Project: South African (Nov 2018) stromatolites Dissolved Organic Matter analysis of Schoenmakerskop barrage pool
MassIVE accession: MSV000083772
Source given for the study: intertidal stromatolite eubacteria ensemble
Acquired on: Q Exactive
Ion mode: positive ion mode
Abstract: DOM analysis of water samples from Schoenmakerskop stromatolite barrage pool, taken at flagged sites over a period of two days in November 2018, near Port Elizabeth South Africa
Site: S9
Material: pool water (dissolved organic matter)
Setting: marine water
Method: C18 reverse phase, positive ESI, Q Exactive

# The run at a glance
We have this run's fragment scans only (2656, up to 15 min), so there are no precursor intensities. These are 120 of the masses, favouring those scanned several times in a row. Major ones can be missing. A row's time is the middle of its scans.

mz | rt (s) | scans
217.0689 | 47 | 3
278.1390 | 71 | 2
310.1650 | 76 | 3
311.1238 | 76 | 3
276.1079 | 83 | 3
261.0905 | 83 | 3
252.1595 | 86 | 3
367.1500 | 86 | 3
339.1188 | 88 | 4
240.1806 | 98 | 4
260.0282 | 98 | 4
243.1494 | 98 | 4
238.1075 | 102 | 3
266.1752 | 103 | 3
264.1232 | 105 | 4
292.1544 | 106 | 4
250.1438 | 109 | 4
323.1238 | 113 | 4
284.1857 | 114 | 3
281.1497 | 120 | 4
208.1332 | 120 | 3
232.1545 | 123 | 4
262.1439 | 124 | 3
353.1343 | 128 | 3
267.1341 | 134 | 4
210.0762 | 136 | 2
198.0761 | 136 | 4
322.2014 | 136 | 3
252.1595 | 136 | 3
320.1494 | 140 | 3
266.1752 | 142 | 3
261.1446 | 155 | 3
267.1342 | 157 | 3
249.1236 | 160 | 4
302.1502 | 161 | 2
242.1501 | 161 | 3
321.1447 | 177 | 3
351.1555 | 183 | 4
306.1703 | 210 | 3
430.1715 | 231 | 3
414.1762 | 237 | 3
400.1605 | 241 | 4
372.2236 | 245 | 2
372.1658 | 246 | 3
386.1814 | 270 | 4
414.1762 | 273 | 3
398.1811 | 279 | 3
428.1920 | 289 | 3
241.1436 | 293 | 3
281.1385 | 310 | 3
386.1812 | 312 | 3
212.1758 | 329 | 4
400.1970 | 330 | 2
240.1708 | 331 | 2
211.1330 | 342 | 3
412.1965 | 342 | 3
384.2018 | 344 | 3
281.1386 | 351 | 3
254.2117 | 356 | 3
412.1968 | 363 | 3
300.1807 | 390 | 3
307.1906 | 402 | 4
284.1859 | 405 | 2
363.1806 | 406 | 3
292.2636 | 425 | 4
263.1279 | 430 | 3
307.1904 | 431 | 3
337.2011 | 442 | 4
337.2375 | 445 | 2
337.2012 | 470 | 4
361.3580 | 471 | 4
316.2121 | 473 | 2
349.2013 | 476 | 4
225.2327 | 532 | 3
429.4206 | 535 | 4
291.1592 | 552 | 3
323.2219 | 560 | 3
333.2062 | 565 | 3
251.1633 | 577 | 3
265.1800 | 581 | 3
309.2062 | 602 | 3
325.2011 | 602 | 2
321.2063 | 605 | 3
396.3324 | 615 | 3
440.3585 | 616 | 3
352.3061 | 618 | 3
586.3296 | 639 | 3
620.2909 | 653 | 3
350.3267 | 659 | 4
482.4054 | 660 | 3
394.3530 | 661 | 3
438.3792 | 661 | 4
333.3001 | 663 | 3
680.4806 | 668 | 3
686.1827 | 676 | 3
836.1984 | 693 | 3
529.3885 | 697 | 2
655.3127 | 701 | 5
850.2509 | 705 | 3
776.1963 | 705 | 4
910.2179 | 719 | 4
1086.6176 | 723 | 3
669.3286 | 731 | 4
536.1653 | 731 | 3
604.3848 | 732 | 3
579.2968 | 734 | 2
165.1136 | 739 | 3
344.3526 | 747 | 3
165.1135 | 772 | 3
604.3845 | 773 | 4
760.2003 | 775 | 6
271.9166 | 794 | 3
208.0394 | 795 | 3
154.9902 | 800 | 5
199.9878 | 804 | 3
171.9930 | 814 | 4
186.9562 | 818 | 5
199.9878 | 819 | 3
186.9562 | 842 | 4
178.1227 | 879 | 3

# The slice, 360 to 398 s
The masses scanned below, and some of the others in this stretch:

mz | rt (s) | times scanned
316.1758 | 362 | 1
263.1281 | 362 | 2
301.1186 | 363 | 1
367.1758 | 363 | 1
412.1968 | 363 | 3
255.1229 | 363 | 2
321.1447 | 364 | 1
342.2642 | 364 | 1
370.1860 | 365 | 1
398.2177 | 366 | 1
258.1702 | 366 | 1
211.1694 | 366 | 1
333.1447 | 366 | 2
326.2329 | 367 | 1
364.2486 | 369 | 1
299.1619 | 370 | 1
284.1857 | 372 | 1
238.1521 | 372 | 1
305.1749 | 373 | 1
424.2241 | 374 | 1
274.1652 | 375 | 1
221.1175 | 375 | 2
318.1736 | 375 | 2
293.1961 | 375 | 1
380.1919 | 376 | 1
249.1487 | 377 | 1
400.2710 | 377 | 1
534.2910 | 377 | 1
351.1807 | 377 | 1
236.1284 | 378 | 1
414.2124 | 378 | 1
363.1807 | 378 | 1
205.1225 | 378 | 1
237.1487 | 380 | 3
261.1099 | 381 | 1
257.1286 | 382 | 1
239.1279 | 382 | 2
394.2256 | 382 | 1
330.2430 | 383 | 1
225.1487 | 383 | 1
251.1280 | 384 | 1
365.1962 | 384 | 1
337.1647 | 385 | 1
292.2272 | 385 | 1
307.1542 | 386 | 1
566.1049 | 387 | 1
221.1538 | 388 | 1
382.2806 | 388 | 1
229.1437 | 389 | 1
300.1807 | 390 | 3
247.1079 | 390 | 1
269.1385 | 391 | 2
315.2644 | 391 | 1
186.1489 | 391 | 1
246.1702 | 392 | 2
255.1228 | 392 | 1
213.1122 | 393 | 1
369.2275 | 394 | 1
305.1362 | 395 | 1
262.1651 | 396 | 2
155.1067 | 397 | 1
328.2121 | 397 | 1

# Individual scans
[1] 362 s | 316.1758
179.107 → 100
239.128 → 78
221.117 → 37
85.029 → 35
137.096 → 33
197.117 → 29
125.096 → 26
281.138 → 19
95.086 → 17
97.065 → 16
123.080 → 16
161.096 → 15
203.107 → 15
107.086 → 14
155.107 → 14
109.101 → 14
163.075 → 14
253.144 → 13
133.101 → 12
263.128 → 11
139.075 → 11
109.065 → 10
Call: Composition C15H26NO6+; not identified further.
Peaks: 85.029 = C4H5O2+; 95.086 = C7H11+; 97.065 = C6H9O+; 107.086 = C8H11+; 109.065 = C7H9O+; 109.101 = C8H13+; 123.080 = C8H11O+; 125.096 = C8H13O+; 133.101 = C10H13+; 137.096 = C9H13O+; 139.075 = C8H11O2+; 155.107 = C9H15O2+; 161.096 = C11H13O+; 163.075 = C10H11O2+; 179.107 = C11H15O2+; 197.117 = C11H17O3+; 203.107 = C13H15O2+; 221.117 = C13H17O3+; 239.128 = C13H19O4+; 253.144 = C14H21O4+; 263.128 = C15H19O4+; 281.138 = C15H21O5+

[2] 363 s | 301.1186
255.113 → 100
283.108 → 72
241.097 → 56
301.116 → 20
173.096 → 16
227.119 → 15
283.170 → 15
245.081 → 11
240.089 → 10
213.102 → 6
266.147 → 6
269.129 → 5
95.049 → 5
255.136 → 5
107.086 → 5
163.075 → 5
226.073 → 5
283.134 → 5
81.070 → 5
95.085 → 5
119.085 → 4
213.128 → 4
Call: Composition C16H17N2O4+; not identified further.
Peaks: 81.070 = C6H9+; 95.049 = C6H7O+; 95.085 = C7H11+; 107.086 = C8H11+; 119.085 = C9H11+; 163.075 = C10H11O2+; 173.096 = C12H13O+; 213.102 = C13H13N2O+; 213.128 = C15H17O+; 240.089 = C14H12N2O2+•; 241.097 = C14H13N2O2+; 245.081 = C14H13O4+; 255.113 = C15H15N2O2+; 283.108 = C16H15N2O3+; 301.116 = precursor

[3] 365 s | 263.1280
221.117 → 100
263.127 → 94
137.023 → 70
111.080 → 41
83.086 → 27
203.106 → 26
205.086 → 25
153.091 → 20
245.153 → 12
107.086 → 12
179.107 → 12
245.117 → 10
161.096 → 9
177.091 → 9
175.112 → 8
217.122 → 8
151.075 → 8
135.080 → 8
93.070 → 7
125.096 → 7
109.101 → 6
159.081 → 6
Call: Composition C15H19O4+; not identified further.
Peaks: 83.086 = C6H11+; 93.070 = C7H9+; 107.086 = C8H11+; 109.101 = C8H13+; 111.080 = C7H11O+; 125.096 = C8H13O+; 135.080 = C9H11O+; 137.023 = C7H5O3+; 151.075 = C9H11O2+; 153.091 = C9H13O2+; 159.081 = C11H11O+; 161.096 = C11H13O+; 175.112 = C12H15O+; 177.091 = C11H13O2+; 179.107 = C11H15O2+; 203.106 = C13H15O2+; 205.086 = C12H13O3+; 217.122 = C14H17O2+; 221.117 = C13H17O3+; 245.117 = C15H17O3+; 263.127 = precursor

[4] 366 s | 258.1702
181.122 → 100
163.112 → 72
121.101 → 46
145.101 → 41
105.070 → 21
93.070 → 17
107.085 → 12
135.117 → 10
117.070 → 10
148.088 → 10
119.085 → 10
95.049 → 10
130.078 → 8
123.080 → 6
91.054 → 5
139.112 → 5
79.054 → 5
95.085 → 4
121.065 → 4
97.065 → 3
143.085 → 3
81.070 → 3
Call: Composition C13H24NO4+; not identified further.
Peaks: 79.054 = C6H7+; 91.054 = C7H7+; 93.070 = C7H9+; 95.049 = C6H7O+; 95.085 = C7H11+; 105.070 = C8H9+; 107.085 = C8H11+; 117.070 = C9H9+; 119.085 = C9H11+; 121.101 = C9H13+; 123.080 = C8H11O+; 135.117 = C10H15+; 139.112 = C9H15O+; 145.101 = C11H13+; 163.112 = C11H15O+; 181.122 = C11H17O2+

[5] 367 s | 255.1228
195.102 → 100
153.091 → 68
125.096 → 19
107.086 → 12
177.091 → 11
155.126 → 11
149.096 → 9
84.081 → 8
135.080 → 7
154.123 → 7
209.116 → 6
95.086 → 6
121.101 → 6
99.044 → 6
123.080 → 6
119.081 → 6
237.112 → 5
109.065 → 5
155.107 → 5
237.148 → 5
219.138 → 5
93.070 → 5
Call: Likely formula C13H18O5 ([M+H]+, ion C13H19O5+).
Peaks: 93.070 = C7H9+; 95.086 = C7H11+; 99.044 = C5H7O2+; 107.086 = C8H11+; 109.065 = C7H9O+; 121.101 = C9H13+; 123.080 = C8H11O+; 125.096 = C8H13O+; 135.080 = C9H11O+; 149.096 = C10H13O+; 153.091 = C9H13O2+; 155.107 = C9H15O2+; 177.091 = C11H13O2+; 195.102 = C11H15O3+; 209.116 = C12H17O3+; 237.112 = C13H17O4+

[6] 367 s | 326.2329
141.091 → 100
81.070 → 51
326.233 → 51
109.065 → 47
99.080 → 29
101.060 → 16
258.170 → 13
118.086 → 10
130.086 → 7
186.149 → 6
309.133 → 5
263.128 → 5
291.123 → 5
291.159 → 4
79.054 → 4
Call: Composition C18H32NO4+; not identified further.
Peaks: 81.070 = C6H9+; 99.080 = C6H11O+; 101.060 = C5H9O2+; 109.065 = C7H9O+; 118.086 = C5H12NO2+; 130.086 = C6H12NO2+; 141.091 = C8H13O2+; 186.149 = C10H20NO2+; 258.170 = C13H24NO4+; 326.233 = precursor

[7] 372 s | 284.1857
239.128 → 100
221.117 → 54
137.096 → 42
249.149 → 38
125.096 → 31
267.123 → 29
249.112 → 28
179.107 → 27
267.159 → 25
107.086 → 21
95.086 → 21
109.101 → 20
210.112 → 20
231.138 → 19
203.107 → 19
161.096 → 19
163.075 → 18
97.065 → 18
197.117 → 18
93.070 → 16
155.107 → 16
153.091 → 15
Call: Likely formula C15H22O4 ([M+NH4]+, ion C15H26NO4+). A better scan would help confirm this.
Peaks: 93.070 = C7H9+; 95.086 = C7H11+; 97.065 = C6H9O+; 107.086 = C8H11+; 109.101 = C8H13+; 125.096 = C8H13O+; 137.096 = C9H13O+; 153.091 = C9H13O2+; 155.107 = C9H15O2+; 179.107 = C11H15O2+; 197.117 = C11H17O3+; 203.107 = C13H15O2+; 210.112 = C11H16NO3+; 221.117 = C13H17O3+; 231.138 = C15H19O2+; 239.128 = C13H19O4+; 249.149 = C15H21O3+; 267.159 = C15H23O4+
Chance of each structure for C15H22O4 [M+NH4]+: CC1=COC2OC3(C)CCC4C(C)CCC1C24OO3: 10%; something else: 90%

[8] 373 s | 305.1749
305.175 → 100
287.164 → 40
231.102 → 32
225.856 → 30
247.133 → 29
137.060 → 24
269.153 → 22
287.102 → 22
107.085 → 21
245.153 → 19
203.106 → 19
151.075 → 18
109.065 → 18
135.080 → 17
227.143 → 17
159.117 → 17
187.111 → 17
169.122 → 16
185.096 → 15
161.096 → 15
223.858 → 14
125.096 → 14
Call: Composition C18H25O4+; not identified further.
Peaks: 107.085 = C8H11+; 109.065 = C7H9O+; 125.096 = C8H13O+; 135.080 = C9H11O+; 137.060 = C8H9O2+; 151.075 = C9H11O2+; 159.117 = C12H15+; 161.096 = C11H13O+; 169.122 = C10H17O2+; 185.096 = C13H13O+; 187.111 = C13H15O+; 203.106 = C13H15O2+; 227.143 = C16H19O+; 231.102 = C14H15O3+; 245.153 = C16H21O2+; 247.133 = C15H19O3+; 269.153 = C18H21O2+; 287.164 = C18H23O3+; 305.175 = precursor

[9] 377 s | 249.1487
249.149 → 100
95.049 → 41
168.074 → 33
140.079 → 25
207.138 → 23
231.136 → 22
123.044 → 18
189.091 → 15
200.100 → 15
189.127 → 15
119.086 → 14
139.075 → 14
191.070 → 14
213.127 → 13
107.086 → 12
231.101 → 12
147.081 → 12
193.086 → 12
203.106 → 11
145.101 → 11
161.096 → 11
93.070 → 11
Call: Composition C15H21O3+; not identified further.
Peaks: 93.070 = C7H9+; 95.049 = C6H7O+; 107.086 = C8H11+; 119.086 = C9H11+; 123.044 = C7H7O2+; 139.075 = C8H11O2+; 145.101 = C11H13+; 147.081 = C10H11O+; 161.096 = C11H13O+; 189.091 = C12H13O2+; 189.127 = C13H17O+; 191.070 = C11H11O3+; 193.086 = C11H13O3+; 203.106 = C13H15O2+; 207.138 = C13H19O2+; 213.127 = C15H17O+; 249.149 = precursor

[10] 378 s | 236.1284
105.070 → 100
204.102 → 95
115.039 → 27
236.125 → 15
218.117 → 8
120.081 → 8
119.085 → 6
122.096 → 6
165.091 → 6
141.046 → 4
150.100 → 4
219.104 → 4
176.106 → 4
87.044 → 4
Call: Likely formula C13H17NO3 ([M+H]+, ion C13H18NO3+). Class: Fatty Acyls.
Peaks: 105.070 = C8H9+; 115.039 = C5H7O3+; 119.085 = C9H11+; 120.081 = C8H10N+; 122.096 = C8H12N+; 165.091 = C10H13O2+; 204.102 = C12H14NO2+; 218.117 = C13H16NO2+; 236.125 = precursor
Chance of each structure for C13H17NO3 [M+H]+: methyl 4-oxo-4-(2-phenylethylamino)butanoate, COC(=O)CCC(=O)NCCc1ccccc1 (in silico): 14%; 5-oxo-5-(2-phenylethylamino)pentanoic acid, O=C(O)CCCC(=O)NCCc1ccccc1: 5%; something else: 81%

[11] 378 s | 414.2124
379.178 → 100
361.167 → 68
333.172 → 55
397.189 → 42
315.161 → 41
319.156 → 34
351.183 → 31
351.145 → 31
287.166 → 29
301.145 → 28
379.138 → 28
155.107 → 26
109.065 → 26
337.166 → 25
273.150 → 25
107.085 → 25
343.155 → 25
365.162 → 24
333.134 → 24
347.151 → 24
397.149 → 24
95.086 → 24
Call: Tentative composition C20H32NO8+. Another ion of the same compound would help confirm this.

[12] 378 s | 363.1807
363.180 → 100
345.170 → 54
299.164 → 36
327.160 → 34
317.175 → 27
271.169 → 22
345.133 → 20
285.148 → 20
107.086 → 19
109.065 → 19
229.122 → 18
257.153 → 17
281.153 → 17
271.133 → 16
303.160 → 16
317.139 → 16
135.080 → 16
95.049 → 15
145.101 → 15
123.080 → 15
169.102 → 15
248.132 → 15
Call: Composition C20H27O6+; not identified further.
Peaks: 95.049 = C6H7O+; 107.086 = C8H11+; 109.065 = C7H9O+; 123.080 = C8H11O+; 135.080 = C9H11O+; 145.101 = C11H13+; 229.122 = C15H17O2+; 257.153 = C17H21O2+; 271.133 = C17H19O3+; 271.169 = C18H23O2+; 281.153 = C19H21O2+; 285.148 = C18H21O3+; 299.164 = C19H23O3+; 303.160 = C18H23O4+; 317.139 = C18H21O5+; 317.175 = C19H25O4+; 327.160 = C20H23O4+; 345.170 = C20H25O5+; 363.180 = precursor

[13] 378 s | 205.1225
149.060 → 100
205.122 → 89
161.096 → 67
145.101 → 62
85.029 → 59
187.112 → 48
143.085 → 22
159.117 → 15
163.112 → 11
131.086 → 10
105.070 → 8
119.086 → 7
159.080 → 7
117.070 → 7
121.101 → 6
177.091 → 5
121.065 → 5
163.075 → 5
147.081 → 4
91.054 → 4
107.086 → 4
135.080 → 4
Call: Composition C13H17O2+; not identified further.
Peaks: 85.029 = C4H5O2+; 91.054 = C7H7+; 105.070 = C8H9+; 107.086 = C8H11+; 117.070 = C9H9+; 119.086 = C9H11+; 121.065 = C8H9O+; 121.101 = C9H13+; 131.086 = C10H11+; 135.080 = C9H11O+; 143.085 = C11H11+; 145.101 = C11H13+; 147.081 = C10H11O+; 149.060 = C9H9O2+; 159.080 = C11H11O+; 159.117 = C12H15+; 161.096 = C11H13O+; 163.075 = C10H11O2+; 163.112 = C11H15O+; 177.091 = C11H13O2+; 187.112 = C13H15O+; 205.122 = precursor

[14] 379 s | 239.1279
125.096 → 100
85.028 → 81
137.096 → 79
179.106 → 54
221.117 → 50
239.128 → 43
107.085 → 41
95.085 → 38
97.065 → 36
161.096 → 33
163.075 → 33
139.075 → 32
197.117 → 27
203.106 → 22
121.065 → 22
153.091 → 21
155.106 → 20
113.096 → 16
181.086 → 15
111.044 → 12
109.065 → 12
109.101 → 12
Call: Likely formula C13H18O4 ([M+H]+, ion C13H19O4+).
Peaks: 85.028 = C4H5O2+; 95.085 = C7H11+; 97.065 = C6H9O+; 107.085 = C8H11+; 109.065 = C7H9O+; 109.101 = C8H13+; 111.044 = C6H7O2+; 113.096 = C7H13O+; 121.065 = C8H9O+; 125.096 = C8H13O+; 137.096 = C9H13O+; 139.075 = C8H11O2+; 153.091 = C9H13O2+; 155.106 = C9H15O2+; 161.096 = C11H13O+; 163.075 = C10H11O2+; 179.106 = C11H15O2+; 181.086 = C10H13O3+; 197.117 = C11H17O3+; 203.106 = C13H15O2+; 221.117 = C13H17O3+; 239.128 = precursor

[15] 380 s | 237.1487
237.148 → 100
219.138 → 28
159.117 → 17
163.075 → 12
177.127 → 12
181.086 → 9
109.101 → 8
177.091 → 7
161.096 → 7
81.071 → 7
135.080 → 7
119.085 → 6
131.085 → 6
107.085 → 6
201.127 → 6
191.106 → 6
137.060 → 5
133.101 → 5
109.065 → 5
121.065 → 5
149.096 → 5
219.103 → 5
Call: Likely formula C14H20O3 ([M+H]+, ion C14H21O3+).
Peaks: 107.085 = C8H11+; 109.065 = C7H9O+; 109.101 = C8H13+; 119.085 = C9H11+; 121.065 = C8H9O+; 131.085 = C10H11+; 133.101 = C10H13+; 135.080 = C9H11O+; 137.060 = C8H9O2+; 149.096 = C10H13O+; 159.117 = C12H15+; 161.096 = C11H13O+; 163.075 = C10H11O2+; 177.091 = C11H13O2+; 177.127 = C12H17O+; 181.086 = C10H13O3+; 191.106 = C12H15O2+; 201.127 = C14H17O+; 219.138 = C14H19O2+; 237.148 = precursor

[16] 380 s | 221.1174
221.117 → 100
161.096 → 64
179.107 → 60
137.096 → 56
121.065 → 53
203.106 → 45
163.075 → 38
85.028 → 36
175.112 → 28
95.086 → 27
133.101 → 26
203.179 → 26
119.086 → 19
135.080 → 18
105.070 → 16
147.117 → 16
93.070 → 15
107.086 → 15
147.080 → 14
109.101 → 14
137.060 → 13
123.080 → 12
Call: Composition C13H17O3+; not identified further.
Peaks: 85.028 = C4H5O2+; 93.070 = C7H9+; 95.086 = C7H11+; 105.070 = C8H9+; 107.086 = C8H11+; 109.101 = C8H13+; 119.086 = C9H11+; 121.065 = C8H9O+; 123.080 = C8H11O+; 133.101 = C10H13+; 135.080 = C9H11O+; 137.060 = C8H9O2+; 137.096 = C9H13O+; 147.080 = C10H11O+; 147.117 = C11H15+; 161.096 = C11H13O+; 163.075 = C10H11O2+; 175.112 = C12H15O+; 179.107 = C11H15O2+; 203.106 = C13H15O2+; 221.117 = precursor

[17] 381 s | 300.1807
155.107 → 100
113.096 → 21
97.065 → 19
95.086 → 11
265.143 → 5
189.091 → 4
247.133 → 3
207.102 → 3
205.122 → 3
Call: Composition C15H26NO5+; not identified further.
Peaks: 95.086 = C7H11+; 97.065 = C6H9O+; 113.096 = C7H13O+; 155.107 = C9H15O2+; 265.143 = C15H21O4+

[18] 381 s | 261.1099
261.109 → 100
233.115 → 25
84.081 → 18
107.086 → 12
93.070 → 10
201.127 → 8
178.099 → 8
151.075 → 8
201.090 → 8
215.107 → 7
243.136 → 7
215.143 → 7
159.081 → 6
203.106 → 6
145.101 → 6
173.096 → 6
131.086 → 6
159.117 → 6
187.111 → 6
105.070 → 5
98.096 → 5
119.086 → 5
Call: Mass differences fit CO to 233.115. Low-mass fragments fit 159.117 C12H15+, 145.101 C11H13+, 131.086 C10H11+, 119.086 C9H11+, 107.086 C8H11+, 105.070 C8H9+, 98.096 C6H12N+, 93.070 C7H9+, 84.081 C5H10N+. Often a marker: 84.081 (lysine or pipecolate immonium); isomers are possible. Formula: undetermined. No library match.

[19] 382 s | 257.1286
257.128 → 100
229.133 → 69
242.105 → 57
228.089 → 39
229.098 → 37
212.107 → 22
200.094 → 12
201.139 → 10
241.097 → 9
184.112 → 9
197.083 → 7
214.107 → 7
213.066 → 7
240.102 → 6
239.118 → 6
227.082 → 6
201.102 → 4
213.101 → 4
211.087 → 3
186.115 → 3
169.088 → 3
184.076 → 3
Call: Composition C15H17N2O2+; not identified further.
Peaks: 184.112 = C13H14N+; 197.083 = C13H11NO+•; 200.094 = C12H12N2O+•; 201.102 = C12H13N2O+; 201.139 = C13H17N2+; 211.087 = C13H11N2O+; 212.107 = C14H14NO+; 213.066 = C12H9N2O2+; 227.082 = C13H11N2O2+; 228.089 = C13H12N2O2+•; 229.098 = C13H13N2O2+; 229.133 = C14H17N2O+; 239.118 = C15H15N2O+; 240.102 = C15H14NO2+; 241.097 = C14H13N2O2+; 242.105 = C14H14N2O2+•; 257.128 = precursor

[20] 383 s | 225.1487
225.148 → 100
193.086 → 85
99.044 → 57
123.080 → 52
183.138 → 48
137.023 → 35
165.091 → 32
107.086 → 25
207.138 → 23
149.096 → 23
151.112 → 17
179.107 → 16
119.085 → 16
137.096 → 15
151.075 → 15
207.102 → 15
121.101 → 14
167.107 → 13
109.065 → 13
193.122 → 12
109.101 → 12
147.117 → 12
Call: Likely formula C13H20O3 ([M+H]+, ion C13H21O3+).
Peaks: 99.044 = C5H7O2+; 107.086 = C8H11+; 109.065 = C7H9O+; 109.101 = C8H13+; 119.085 = C9H11+; 121.101 = C9H13+; 123.080 = C8H11O+; 137.096 = C9H13O+; 147.117 = C11H15+; 149.096 = C10H13O+; 151.075 = C9H11O2+; 151.112 = C10H15O+; 165.091 = C10H13O2+; 167.107 = C10H15O2+; 179.107 = C11H15O2+; 183.138 = C11H19O2+; 193.122 = C12H17O2+; 207.138 = C13H19O2+; 225.148 = precursor

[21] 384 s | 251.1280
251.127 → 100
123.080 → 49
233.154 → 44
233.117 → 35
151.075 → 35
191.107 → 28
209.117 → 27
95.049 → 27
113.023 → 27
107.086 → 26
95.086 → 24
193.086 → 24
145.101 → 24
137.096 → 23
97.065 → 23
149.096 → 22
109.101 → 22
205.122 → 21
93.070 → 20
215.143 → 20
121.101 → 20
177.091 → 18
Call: Likely formula C14H18O4 ([M+H]+, ion C14H19O4+). A better scan would help confirm this.
Peaks: 93.070 = C7H9+; 95.049 = C6H7O+; 95.086 = C7H11+; 97.065 = C6H9O+; 107.086 = C8H11+; 109.101 = C8H13+; 113.023 = C5H5O3+; 121.101 = C9H13+; 123.080 = C8H11O+; 137.096 = C9H13O+; 145.101 = C11H13+; 149.096 = C10H13O+; 151.075 = C9H11O2+; 177.091 = C11H13O2+; 191.107 = C12H15O2+; 193.086 = C11H13O3+; 205.122 = C13H17O2+; 209.117 = C12H17O3+; 233.117 = C14H17O3+; 251.127 = precursor

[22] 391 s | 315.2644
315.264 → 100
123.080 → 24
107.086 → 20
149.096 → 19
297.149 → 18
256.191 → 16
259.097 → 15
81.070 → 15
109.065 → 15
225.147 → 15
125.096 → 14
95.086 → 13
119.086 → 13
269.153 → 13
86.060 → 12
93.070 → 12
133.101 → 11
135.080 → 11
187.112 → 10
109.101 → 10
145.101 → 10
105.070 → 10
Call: Tentative composition C17H35N2O3+. This spectrum alone may not be enough to confirm it.
Peaks: 81.070 = C6H9+; 86.060 = C4H8NO+; 93.070 = C7H9+; 95.086 = C7H11+; 105.070 = C8H9+; 107.086 = C8H11+; 109.065 = C7H9O+; 109.101 = C8H13+; 119.086 = C9H11+; 123.080 = C8H11O+; 125.096 = C8H13O+; 133.101 = C10H13+; 135.080 = C9H11O+; 145.101 = C11H13+; 149.096 = C10H13O+; 256.191 = C14H26NO3+; 315.264 = precursor

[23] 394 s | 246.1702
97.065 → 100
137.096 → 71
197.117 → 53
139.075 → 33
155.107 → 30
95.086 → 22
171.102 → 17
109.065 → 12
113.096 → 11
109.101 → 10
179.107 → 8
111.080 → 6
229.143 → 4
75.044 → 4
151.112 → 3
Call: Composition C12H24NO4+; not identified further.
Peaks: 95.086 = C7H11+; 97.065 = C6H9O+; 109.065 = C7H9O+; 109.101 = C8H13+; 111.080 = C7H11O+; 113.096 = C7H13O+; 137.096 = C9H13O+; 155.107 = C9H15O2+; 171.102 = C9H15O3+; 179.107 = C11H15O2+; 197.117 = C11H17O3+; 229.143 = C12H21O4+

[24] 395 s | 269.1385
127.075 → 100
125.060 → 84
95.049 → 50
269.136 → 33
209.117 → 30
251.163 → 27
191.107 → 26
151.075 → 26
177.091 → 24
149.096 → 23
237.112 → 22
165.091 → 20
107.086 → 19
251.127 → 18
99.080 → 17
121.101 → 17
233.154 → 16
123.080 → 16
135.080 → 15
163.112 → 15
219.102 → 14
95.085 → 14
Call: Composition C14H21O5+; not identified further.
Peaks: 95.049 = C6H7O+; 95.085 = C7H11+; 99.080 = C6H11O+; 107.086 = C8H11+; 121.101 = C9H13+; 123.080 = C8H11O+; 125.060 = C7H9O2+; 127.075 = C7H11O2+; 135.080 = C9H11O+; 149.096 = C10H13O+; 151.075 = C9H11O2+; 163.112 = C11H15O+; 165.091 = C10H13O2+; 177.091 = C11H13O2+; 191.107 = C12H15O2+; 209.117 = C12H17O3+; 219.102 = C13H15O3+; 237.112 = C13H17O4+; 251.127 = C14H19O4+; 269.136 = precursor

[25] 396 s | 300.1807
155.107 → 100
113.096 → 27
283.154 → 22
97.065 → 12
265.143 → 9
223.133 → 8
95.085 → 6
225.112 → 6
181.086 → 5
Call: Likely formula C15H22O5 ([M+NH4]+, ion C15H26NO5+).
Peaks: 95.085 = C7H11+; 97.065 = C6H9O+; 113.096 = C7H13O+; 155.107 = C9H15O2+; 181.086 = C10H13O3+; 223.133 = C13H19O3+; 225.112 = C12H17O4+; 265.143 = C15H21O4+; 283.154 = C15H23O5+

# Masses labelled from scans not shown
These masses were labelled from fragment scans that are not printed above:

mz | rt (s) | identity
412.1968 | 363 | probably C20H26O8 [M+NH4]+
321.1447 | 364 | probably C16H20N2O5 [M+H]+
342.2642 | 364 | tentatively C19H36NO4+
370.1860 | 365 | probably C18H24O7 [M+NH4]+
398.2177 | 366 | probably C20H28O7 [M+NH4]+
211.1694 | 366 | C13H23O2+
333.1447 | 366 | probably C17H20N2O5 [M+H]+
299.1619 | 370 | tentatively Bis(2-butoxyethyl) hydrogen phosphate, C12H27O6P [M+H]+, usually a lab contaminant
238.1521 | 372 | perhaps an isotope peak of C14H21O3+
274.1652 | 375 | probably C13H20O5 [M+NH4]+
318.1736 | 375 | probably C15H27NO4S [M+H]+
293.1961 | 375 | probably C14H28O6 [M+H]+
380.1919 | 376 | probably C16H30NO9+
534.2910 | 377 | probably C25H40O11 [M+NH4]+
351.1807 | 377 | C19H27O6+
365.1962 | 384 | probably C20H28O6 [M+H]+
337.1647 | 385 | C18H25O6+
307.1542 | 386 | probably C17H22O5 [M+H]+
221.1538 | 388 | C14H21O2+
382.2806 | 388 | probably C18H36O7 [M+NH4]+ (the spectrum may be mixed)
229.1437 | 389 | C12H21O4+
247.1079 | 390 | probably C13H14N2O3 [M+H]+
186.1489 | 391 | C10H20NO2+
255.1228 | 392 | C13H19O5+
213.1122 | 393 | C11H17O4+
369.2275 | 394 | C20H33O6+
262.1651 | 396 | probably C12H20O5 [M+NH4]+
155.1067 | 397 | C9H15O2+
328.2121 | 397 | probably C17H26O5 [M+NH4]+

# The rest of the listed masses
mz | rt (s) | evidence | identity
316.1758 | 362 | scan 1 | C15H26NO6+
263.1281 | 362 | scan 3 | C15H19O4+
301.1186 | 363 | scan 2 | C16H17N2O4+
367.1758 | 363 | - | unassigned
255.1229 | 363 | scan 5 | probably C13H18O5 [M+H]+
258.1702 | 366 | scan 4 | C13H24NO4+
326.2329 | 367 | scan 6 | C18H32NO4+
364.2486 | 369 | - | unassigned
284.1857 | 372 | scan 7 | probably C15H22O4 [M+NH4]+
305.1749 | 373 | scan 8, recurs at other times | C18H25O4+ (perhaps background, or a peak's tail)
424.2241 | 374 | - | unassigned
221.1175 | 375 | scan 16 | C13H17O3+
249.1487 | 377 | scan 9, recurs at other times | C15H21O3+ (perhaps background, or a peak's tail)
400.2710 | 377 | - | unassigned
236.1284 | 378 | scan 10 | probably C13H17NO3 [M+H]+
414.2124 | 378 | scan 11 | tentatively C20H32NO8+
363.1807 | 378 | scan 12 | C20H27O6+
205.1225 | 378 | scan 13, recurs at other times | C13H17O2+ (perhaps background, or a peak's tail)
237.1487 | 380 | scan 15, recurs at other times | probably C14H20O3 [M+H]+ (perhaps background, or a peak's tail)
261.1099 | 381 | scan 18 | unassigned
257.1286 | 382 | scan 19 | C15H17N2O2+
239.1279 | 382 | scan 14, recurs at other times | probably C13H18O4 [M+H]+ (perhaps background, or a peak's tail)
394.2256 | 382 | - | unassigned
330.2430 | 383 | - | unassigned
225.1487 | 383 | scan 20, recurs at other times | probably C13H20O3 [M+H]+ (perhaps background, or a peak's tail)
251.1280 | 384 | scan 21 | probably C14H18O4 [M+H]+
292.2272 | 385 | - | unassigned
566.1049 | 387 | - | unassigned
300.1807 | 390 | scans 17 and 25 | probably C15H22O5 [M+NH4]+
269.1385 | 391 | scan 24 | C14H21O5+
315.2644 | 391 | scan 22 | tentatively C17H35N2O3+
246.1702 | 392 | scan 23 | C12H24NO4+
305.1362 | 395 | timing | probably [M+Na]+ of the molecule that gives 300.1807 (C15H22O5)

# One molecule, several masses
- At 390 s, 2 masses probably come from one molecule, C15H22O5: 300.1807 [M+NH4]+ and 305.1362 [M+Na]+.